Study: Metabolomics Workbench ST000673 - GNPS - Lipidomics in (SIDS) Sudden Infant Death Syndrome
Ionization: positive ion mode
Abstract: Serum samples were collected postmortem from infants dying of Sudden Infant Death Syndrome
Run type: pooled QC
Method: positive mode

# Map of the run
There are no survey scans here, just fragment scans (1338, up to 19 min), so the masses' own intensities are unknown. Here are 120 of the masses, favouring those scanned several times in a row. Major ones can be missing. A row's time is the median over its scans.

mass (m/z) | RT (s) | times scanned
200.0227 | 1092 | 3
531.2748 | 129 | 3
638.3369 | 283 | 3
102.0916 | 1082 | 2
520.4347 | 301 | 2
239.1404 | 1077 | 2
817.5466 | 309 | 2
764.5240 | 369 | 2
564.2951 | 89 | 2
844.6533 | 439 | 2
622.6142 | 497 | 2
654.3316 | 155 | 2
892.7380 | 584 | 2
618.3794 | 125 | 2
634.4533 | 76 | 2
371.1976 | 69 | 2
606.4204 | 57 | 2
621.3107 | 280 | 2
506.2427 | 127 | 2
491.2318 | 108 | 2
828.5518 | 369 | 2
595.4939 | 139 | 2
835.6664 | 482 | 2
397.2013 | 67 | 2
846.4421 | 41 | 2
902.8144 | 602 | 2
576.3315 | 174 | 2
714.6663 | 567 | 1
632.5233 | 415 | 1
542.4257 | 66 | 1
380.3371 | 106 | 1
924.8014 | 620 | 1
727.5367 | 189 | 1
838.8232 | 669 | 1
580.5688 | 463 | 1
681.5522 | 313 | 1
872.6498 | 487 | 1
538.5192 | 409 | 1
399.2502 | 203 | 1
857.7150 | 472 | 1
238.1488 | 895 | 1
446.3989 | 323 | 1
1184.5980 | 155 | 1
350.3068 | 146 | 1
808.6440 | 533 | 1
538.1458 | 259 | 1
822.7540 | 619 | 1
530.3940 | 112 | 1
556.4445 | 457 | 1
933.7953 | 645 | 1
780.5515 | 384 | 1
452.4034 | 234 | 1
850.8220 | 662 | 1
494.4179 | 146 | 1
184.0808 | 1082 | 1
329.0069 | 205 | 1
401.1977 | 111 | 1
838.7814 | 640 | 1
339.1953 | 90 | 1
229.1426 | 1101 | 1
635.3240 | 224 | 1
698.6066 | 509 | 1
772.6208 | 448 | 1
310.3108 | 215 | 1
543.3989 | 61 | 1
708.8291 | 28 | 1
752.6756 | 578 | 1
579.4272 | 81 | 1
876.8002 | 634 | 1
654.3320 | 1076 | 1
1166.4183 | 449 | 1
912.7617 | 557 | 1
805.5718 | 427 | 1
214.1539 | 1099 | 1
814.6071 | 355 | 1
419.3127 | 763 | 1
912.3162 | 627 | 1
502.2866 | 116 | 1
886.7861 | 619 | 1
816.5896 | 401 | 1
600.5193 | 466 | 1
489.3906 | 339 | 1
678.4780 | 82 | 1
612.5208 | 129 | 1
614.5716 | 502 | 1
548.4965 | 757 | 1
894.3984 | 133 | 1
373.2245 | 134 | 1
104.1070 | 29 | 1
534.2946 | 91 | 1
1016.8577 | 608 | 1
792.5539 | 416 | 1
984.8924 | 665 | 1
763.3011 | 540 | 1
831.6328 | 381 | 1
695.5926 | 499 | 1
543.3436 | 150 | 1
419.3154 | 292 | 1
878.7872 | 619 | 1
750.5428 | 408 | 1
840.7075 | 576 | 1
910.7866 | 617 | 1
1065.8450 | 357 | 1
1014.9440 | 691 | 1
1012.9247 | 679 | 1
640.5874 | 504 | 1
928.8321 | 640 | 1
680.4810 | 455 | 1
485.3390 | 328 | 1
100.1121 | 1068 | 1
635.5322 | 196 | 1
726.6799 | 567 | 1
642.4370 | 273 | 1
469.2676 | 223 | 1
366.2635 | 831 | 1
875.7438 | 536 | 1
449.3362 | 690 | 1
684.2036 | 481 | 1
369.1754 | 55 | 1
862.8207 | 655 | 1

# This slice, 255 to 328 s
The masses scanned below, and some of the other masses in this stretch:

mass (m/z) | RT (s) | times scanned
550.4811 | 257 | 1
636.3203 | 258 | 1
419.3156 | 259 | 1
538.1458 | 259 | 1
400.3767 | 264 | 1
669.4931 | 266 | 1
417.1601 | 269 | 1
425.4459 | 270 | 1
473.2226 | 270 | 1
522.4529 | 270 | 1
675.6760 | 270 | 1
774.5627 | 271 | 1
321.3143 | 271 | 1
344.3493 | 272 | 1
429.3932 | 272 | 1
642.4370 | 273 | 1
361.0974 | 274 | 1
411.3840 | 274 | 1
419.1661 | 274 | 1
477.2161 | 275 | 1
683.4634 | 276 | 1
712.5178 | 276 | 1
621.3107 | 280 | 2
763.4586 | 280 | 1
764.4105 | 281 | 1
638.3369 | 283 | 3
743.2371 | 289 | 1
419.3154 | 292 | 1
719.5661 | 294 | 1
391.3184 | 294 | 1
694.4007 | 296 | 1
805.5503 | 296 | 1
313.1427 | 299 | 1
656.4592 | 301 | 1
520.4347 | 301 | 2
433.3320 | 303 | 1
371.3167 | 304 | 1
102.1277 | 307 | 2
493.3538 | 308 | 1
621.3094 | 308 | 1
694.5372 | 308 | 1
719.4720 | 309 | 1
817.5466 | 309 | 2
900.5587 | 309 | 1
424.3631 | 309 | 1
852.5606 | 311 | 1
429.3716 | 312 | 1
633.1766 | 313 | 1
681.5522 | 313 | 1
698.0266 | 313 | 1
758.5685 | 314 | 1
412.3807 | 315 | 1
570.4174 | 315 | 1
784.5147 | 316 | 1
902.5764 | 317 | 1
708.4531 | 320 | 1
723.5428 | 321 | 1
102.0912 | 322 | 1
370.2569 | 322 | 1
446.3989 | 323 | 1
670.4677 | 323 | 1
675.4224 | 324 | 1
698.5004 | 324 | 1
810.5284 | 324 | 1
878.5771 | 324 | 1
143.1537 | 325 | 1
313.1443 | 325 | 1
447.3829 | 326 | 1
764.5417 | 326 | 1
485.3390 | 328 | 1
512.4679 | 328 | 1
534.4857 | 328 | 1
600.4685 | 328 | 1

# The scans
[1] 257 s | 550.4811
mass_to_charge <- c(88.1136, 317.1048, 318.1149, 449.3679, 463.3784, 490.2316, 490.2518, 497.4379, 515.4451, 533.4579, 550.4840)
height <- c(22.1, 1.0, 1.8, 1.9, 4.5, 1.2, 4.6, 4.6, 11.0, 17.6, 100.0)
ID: Neutral losses: NH3 to 533.4579, H2O + NH3 to 515.4451.

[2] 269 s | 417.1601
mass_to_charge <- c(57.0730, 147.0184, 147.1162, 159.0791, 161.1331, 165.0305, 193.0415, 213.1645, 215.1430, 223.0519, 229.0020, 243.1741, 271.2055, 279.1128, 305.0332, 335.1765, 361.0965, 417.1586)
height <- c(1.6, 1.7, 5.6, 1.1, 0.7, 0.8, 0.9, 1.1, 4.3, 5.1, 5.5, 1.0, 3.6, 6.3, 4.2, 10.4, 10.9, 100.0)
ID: [M+H]+ of C19H30O6P2, probably CC(C)(C)c1ccc(OP2OCC3(COP(O)OC3)CO2)c(C(C)(C)C)c1. Likely class: Benzene and substituted derivatives.
Peak assignments: 147.1162 C11H15+; 161.1331 C12H17+; 213.1645 C16H21+; 215.1430 C15H19O+; 223.0519 C11H12O3P+ loss of C8H19O3P; 229.0020 C5H11O6P2+ from *OP1OCC2(COP(O)OC2)CO1; 243.1741 C17H23O+ loss of C2H8O5P2; 279.1128 C8H25O6P2+ loss of C11H6; 305.0332 C11H15O6P2+ loss of C8H16; 335.1765 C19H28O3P+ loss of H3O3P; 361.0965 C15H23O6P2+ loss of C4H8; 417.1586 precursor
Possible structures for C19H30O6P2 [M+H]+ (probability): CC(C)(C)c1ccc(OP2OCC3(COP(O)OC3)CO2)c(C(C)(C)C)c1 0.79; something else 0.21

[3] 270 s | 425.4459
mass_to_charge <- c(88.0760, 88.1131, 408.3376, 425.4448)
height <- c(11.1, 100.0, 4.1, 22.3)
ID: Fragments with one fitting formula: 88.1131 C5H14N+, 88.0760 C4H10NO+. Ranked ion formulas (unconfirmed): C27H57N2O+ 0.49.

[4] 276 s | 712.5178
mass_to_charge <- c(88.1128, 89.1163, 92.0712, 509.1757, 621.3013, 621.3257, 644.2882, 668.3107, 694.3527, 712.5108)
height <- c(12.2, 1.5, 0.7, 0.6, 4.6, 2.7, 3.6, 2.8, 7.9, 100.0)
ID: Fragments with one fitting formula: 92.0712 C3H10NO2+, 88.1128 C5H14N+.

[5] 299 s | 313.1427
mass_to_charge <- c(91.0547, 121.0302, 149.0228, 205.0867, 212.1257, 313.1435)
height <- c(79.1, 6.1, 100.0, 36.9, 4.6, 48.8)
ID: Ion formula C19H21O4+; adduct and structure open. Likely class: Benzene and substituted derivatives.
Peak assignments: 91.0547 C7H7+; 149.0228 C8H5O3+ loss of C11H16O; 205.0867 C12H13O3+ loss of C7H8O; 313.1435 precursor

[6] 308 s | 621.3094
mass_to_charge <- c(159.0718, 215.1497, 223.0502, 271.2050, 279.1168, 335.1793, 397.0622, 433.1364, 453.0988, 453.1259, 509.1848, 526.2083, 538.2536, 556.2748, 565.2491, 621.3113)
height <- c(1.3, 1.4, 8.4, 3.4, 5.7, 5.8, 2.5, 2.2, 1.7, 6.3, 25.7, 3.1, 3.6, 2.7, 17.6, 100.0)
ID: Ion C33H51O7P2+, likely [M+H]+ of C33H50O7P2; structure open. Likely class: Benzene and substituted derivatives.
Peak assignments: 223.0502 C4H17O6P2+; 271.2050 C19H27O+; 279.1168 C22H15+; 397.0622 C17H19O7P2+; 453.1259 C21H27O7P2+ loss of C12H24; 509.1848 C25H35O7P2+ loss of C8H16; 556.2748 C28H46O7P2+•; 565.2491 C29H43O7P2+ loss of C4H8; 621.3113 precursor

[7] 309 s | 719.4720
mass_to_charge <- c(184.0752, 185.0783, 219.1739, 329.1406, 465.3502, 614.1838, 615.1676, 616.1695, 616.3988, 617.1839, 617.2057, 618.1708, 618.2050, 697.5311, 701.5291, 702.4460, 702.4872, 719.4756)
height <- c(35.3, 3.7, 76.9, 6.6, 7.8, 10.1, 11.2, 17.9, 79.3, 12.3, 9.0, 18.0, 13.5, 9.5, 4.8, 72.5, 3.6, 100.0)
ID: Neutral losses: NH3 to 702.4460. Ranked ion formulas (unconfirmed): C42H63N4O6+ 0.14; C40H64N4NaO6+ 0.09.

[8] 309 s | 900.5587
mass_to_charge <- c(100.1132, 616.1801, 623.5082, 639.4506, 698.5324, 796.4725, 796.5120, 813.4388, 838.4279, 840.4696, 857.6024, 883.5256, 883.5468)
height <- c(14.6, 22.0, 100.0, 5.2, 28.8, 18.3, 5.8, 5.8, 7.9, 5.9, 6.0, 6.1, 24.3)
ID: Best ion formula, uncertain: C47H83NO13P+.
Peak assignments: 796.4725 C46H69O9P+•; 796.5120 C43H75NO10P+ loss of C4H8O3

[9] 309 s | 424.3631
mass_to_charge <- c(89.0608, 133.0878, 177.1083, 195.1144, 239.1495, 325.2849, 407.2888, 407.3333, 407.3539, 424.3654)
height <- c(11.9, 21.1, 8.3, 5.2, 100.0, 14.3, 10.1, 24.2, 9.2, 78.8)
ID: Best ion formula, uncertain: C22H50NO6+. This spectrum alone may not be enough to confirm it.
Peak assignments: 239.1495 C10H23O6+ loss of C12H27N; 424.3654 precursor
Possible structures for C22H46O6 [M+NH4]+ (probability): Laureth-5, CCCCCCCCCCCCOCCOCCOCCOCCOCCO 0.46; something else 0.54

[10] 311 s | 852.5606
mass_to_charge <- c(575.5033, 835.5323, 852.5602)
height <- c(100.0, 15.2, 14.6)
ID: Ion C43H83NO13P+, likely [M+NH4]+ of C43H79O13P; structure open. Likely class: Glycerophospholipids.
Peak assignments: 575.5033 C37H67O4+; 835.5323 C43H80O13P+ loss of NH3; 852.5602 precursor

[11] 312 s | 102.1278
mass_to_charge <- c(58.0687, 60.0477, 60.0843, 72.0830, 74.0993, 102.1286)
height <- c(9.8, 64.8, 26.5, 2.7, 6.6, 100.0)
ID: Best ion formula, uncertain: C6H16N+.

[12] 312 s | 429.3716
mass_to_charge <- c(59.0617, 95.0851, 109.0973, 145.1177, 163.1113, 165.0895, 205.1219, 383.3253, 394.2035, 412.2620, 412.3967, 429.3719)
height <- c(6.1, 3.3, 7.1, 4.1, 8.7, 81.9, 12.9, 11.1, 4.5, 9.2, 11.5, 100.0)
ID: Ion formula C29H49O2+; adduct and structure open. A better scan would help confirm this.

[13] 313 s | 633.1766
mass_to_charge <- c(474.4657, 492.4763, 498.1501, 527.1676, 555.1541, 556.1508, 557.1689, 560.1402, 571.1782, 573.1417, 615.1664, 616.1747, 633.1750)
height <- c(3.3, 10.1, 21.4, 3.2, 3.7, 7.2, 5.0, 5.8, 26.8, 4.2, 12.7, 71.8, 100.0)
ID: Neutral losses: H2O to 615.1664. Ranked ion formulas (unconfirmed): C26H32ClF2N4O10+ 0.50; C26H31F2N2O14+ 0.50.

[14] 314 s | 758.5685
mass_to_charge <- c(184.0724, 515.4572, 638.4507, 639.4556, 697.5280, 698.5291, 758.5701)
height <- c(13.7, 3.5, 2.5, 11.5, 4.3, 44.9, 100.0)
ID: Ion formula C42H81NO8P+; adduct and structure open. Likely class: Glycerophospholipids.
Peak assignments: 515.4572 C31H64O3P+; 698.5291 C40H75O7P+•; 758.5701 precursor

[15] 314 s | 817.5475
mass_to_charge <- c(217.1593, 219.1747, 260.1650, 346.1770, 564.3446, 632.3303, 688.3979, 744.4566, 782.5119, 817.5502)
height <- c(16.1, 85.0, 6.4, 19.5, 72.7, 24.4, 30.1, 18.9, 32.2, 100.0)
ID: Ion C48H73N4O7+, likely [M+NH4]+ of C48H69N3O7; structure open. Likely class: Benzene and substituted derivatives.
Peak assignments: 217.1593 C15H21O+; 219.1747 C15H23O+; 260.1650 C16H22NO2+; 346.1770 C18H24N3O4+; 564.3446 C33H46N3O5+; 688.3979 C40H54N3O7+ loss of C8H19N; 744.4566 C44H62N3O7+ loss of C4H11N; 782.5119 C48H68N3O6+ loss of H2O + NH3; 817.5502 precursor
Possible structures for C48H69N3O7 [M+NH4]+ (probability): CC(C)(C)c1cc(Cn2c(=O)n(Cc3cc(C(C)(C)C)c(O)c(C(C)(C)C)c3)c(=O)n(C(O)c3cc(C(C)(C)C)c(O)c(C(C)(C)C)c3)c2=O)cc(C(C)(C)C)c1O (in silico) 0.12; CC(C)(C)c1cc(Cn2c(=O)n(Cc3cc(C(C)(C)C)c(O)c(C(C)(C)C)c3)c(=O)n(Cc3cc(C(C)(C)C)c(O)c(C(C)(C)CO)c3)c2=O)cc(C(C)(C)C)c1O (in silico) 0.04; something else 0.84

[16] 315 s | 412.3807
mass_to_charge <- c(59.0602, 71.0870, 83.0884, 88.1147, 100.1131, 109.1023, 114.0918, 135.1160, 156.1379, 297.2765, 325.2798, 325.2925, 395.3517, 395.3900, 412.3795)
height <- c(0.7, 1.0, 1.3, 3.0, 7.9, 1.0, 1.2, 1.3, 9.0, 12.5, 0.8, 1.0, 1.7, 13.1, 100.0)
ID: Ion formula C25H50NO3+; adduct and structure open.

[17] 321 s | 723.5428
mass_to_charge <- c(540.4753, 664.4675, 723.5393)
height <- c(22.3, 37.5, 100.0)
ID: Tentatively the lipid SM 34:2;O2 (C39H77N2O6P, [M+Na]+).
Peak assignments: 540.4753 C34H63NNaO2+ loss of C5H14NO4P; 664.4675 C36H68NNaO6P+ loss of C3H9N; 723.5393 precursor

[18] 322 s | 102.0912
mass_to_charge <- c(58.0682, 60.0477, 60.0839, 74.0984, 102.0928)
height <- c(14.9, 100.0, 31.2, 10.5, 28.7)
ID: Best ion formula, uncertain: C5H12NO+.

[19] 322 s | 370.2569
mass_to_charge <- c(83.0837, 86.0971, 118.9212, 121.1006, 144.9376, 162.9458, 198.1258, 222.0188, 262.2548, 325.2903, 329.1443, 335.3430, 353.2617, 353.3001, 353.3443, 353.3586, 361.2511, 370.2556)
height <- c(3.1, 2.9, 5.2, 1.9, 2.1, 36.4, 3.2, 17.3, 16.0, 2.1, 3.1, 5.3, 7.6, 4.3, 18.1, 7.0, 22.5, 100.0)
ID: Fragments with one fitting formula: 121.1006 C9H13+, 86.0971 C5H12N+.

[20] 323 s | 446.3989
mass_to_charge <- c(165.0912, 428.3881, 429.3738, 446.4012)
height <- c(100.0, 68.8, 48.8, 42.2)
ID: Best ion formula, uncertain: C29H52NO2+. Another ion of the same compound would help confirm this.
Peak assignments: 165.0912 C10H13O2+; 428.3881 C29H50NO+ loss of H2O; 429.3738 C29H49O2+ loss of NH3; 446.4012 precursor

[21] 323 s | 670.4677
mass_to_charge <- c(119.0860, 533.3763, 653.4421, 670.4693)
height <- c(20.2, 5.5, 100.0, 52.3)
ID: Best ion formula, uncertain: C40H64NO7+.
Peak assignments: 119.0860 C9H11+; 653.4421 C40H61O7+ loss of NH3; 670.4693 precursor

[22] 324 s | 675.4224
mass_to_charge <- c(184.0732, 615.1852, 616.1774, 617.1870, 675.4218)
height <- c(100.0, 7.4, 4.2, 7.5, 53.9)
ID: Ranked ion formulas (unconfirmed): C40H60NaO7+ 0.09.

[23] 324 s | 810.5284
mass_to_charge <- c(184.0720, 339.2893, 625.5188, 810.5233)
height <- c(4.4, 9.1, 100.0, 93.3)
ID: Lipid: PS 38:5 (C44H76NO10P, [M+H]+).
Peak assignments: 339.2893 C21H39O3+; 810.5233 precursor

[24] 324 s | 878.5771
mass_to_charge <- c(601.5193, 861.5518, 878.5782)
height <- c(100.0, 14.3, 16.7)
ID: Ion C45H85NO13P+, likely [M+NH4]+ of C45H81O13P; structure open. Likely class: Glycerophospholipids.
Peak assignments: 601.5193 C39H69O4+; 861.5518 C45H82O13P+ loss of NH3; 878.5782 precursor

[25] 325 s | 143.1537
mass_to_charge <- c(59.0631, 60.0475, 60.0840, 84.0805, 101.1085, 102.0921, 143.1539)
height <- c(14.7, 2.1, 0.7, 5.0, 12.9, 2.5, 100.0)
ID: Ion C8H19N2+, likely [M+H]+ of C8H18N2; structure open.

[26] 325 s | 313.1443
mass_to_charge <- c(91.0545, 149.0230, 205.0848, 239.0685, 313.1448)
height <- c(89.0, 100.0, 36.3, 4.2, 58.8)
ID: Likely Benzyl butyl phthalate, CCCCOC(=O)c1ccccc1C(=O)OCc1ccccc1 or a close isomer (C19H20O4, [M+H]+). Likely class: Benzene and substituted derivatives.
Peak assignments: 91.0545 C7H7+; 149.0230 C8H5O3+ loss of C11H16O; 313.1448 precursor
Possible structures for C19H20O4 [M+H]+ (probability): Benzyl butyl phthalate, CCCCOC(=O)c1ccccc1C(=O)OCc1ccccc1 0.45; something else 0.55

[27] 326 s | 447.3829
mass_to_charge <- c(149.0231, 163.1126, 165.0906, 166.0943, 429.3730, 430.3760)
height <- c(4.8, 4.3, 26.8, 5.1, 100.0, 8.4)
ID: [M+H]+ of C29H50O3; a weak lead is Tocopherylquinone, CC1=C(C)C(=O)C(CCC(C)(O)CCCC(C)CCCC(C)CCCC(C)C)=C(C)C1=O or something close to it. Likely class: Prenol lipids.
Peak assignments: 163.1126 C11H15O+; 165.0906 C10H13O2+; 429.3730 C29H49O2+ loss of H2O

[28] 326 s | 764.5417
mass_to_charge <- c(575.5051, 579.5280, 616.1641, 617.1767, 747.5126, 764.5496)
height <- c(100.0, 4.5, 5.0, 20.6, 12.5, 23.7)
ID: PG 34:2, C40H75O10P, [M+NH4]+; phosphatidylglycerol (or its isomer BMP) by its class-specific fragments.
Peak assignments: 575.5051 C37H67O4+; 764.5496 precursor

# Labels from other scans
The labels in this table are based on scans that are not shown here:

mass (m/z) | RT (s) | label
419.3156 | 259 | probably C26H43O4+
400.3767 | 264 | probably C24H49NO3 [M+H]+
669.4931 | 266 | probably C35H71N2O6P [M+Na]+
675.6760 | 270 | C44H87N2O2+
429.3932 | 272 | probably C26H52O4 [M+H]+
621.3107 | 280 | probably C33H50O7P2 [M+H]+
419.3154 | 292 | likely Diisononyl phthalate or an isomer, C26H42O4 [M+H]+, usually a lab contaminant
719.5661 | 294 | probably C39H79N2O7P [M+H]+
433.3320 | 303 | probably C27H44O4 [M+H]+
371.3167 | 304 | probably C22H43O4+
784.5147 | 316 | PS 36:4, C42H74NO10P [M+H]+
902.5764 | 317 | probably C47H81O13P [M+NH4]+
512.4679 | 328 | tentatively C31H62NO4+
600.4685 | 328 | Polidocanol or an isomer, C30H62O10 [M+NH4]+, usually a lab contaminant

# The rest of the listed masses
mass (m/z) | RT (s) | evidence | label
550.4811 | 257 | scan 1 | not assigned
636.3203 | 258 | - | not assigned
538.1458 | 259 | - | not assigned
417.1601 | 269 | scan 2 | likely CC(C)(C)c1ccc(OP2OCC3(COP(O)OC3)CO2)c(C(C)(C)C)c1, C19H30O6P2 [M+H]+, usually a lab contaminant
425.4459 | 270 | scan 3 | not assigned
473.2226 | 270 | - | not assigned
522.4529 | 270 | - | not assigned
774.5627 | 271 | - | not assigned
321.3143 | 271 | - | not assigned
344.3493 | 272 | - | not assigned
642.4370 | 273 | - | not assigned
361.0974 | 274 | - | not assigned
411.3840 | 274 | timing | probably [M+H-H2O]+ of the molecule that gives 429.3932 (C26H52O4)
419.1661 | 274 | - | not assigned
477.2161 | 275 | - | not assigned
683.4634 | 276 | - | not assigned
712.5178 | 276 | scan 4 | not assigned
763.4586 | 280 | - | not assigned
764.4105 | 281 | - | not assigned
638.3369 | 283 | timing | probably [M+NH4]+ of the molecule that gives 621.3107 (C33H50O7P2)
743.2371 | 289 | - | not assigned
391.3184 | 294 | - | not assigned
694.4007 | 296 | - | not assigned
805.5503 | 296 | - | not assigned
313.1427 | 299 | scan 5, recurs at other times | C19H21O4+ (perhaps background, or a peak's tail)
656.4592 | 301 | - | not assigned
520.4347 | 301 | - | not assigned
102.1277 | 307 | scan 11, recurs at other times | tentatively C6H16N+ (perhaps background, or a peak's tail)
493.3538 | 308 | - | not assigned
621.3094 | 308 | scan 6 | probably C33H50O7P2 [M+H]+
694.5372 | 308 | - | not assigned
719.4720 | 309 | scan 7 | not assigned
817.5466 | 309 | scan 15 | probably C48H69N3O7 [M+NH4]+
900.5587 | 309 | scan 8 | tentatively C47H83NO13P+
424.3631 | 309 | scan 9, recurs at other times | tentatively C22H50NO6+ (perhaps background, or a peak's tail)
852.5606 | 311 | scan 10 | probably C43H79O13P [M+NH4]+
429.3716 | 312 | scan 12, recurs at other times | probably C29H49O2+ (perhaps background, or a peak's tail)
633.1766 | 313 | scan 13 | not assigned
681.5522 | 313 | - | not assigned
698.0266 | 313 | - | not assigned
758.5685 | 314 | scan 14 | C42H81NO8P+
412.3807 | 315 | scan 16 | probably C25H50NO3+
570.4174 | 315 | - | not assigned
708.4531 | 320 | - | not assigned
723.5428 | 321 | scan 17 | tentatively SM 34:2;O2, C39H77N2O6P [M+Na]+
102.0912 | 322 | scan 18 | tentatively C5H12NO+
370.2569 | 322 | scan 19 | not assigned
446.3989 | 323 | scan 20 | tentatively C29H52NO2+
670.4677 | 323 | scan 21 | tentatively C40H64NO7+
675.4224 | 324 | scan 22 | not assigned
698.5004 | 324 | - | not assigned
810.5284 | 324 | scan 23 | PS 38:5, C44H76NO10P [M+H]+
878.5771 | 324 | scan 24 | probably C45H81O13P [M+NH4]+
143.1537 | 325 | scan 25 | probably C8H18N2 [M+H]+
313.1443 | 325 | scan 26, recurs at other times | likely Benzyl butyl phthalate or an isomer, C19H20O4 [M+H]+, usually a lab contaminant (perhaps background, or a peak's tail)
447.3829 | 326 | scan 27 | tentatively Tocopherylquinone or an isomer, C29H50O3 [M+H]+
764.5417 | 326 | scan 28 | PG 34:2 or its isomer BMP, C40H75O10P [M+NH4]+
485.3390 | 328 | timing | probably [M+K]+ of the molecule that gives 447.3829 (tentatively Tocopherylquinone or an isomer)
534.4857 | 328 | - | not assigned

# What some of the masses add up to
- At 272 s, 2 masses probably come from one molecule, C26H52O4: 429.3932 [M+H]+ and 411.3840 [M+H-H2O]+.
- At 280 s, 2 masses probably come from one molecule, C33H50O7P2: 621.3107 [M+H]+ and 638.3369 [M+NH4]+.
- At 326 s, 2 masses probably come from one molecule, tentatively Tocopherylquinone or an isomer (C29H50O3): 447.3829 [M+H]+ and 485.3390 [M+K]+.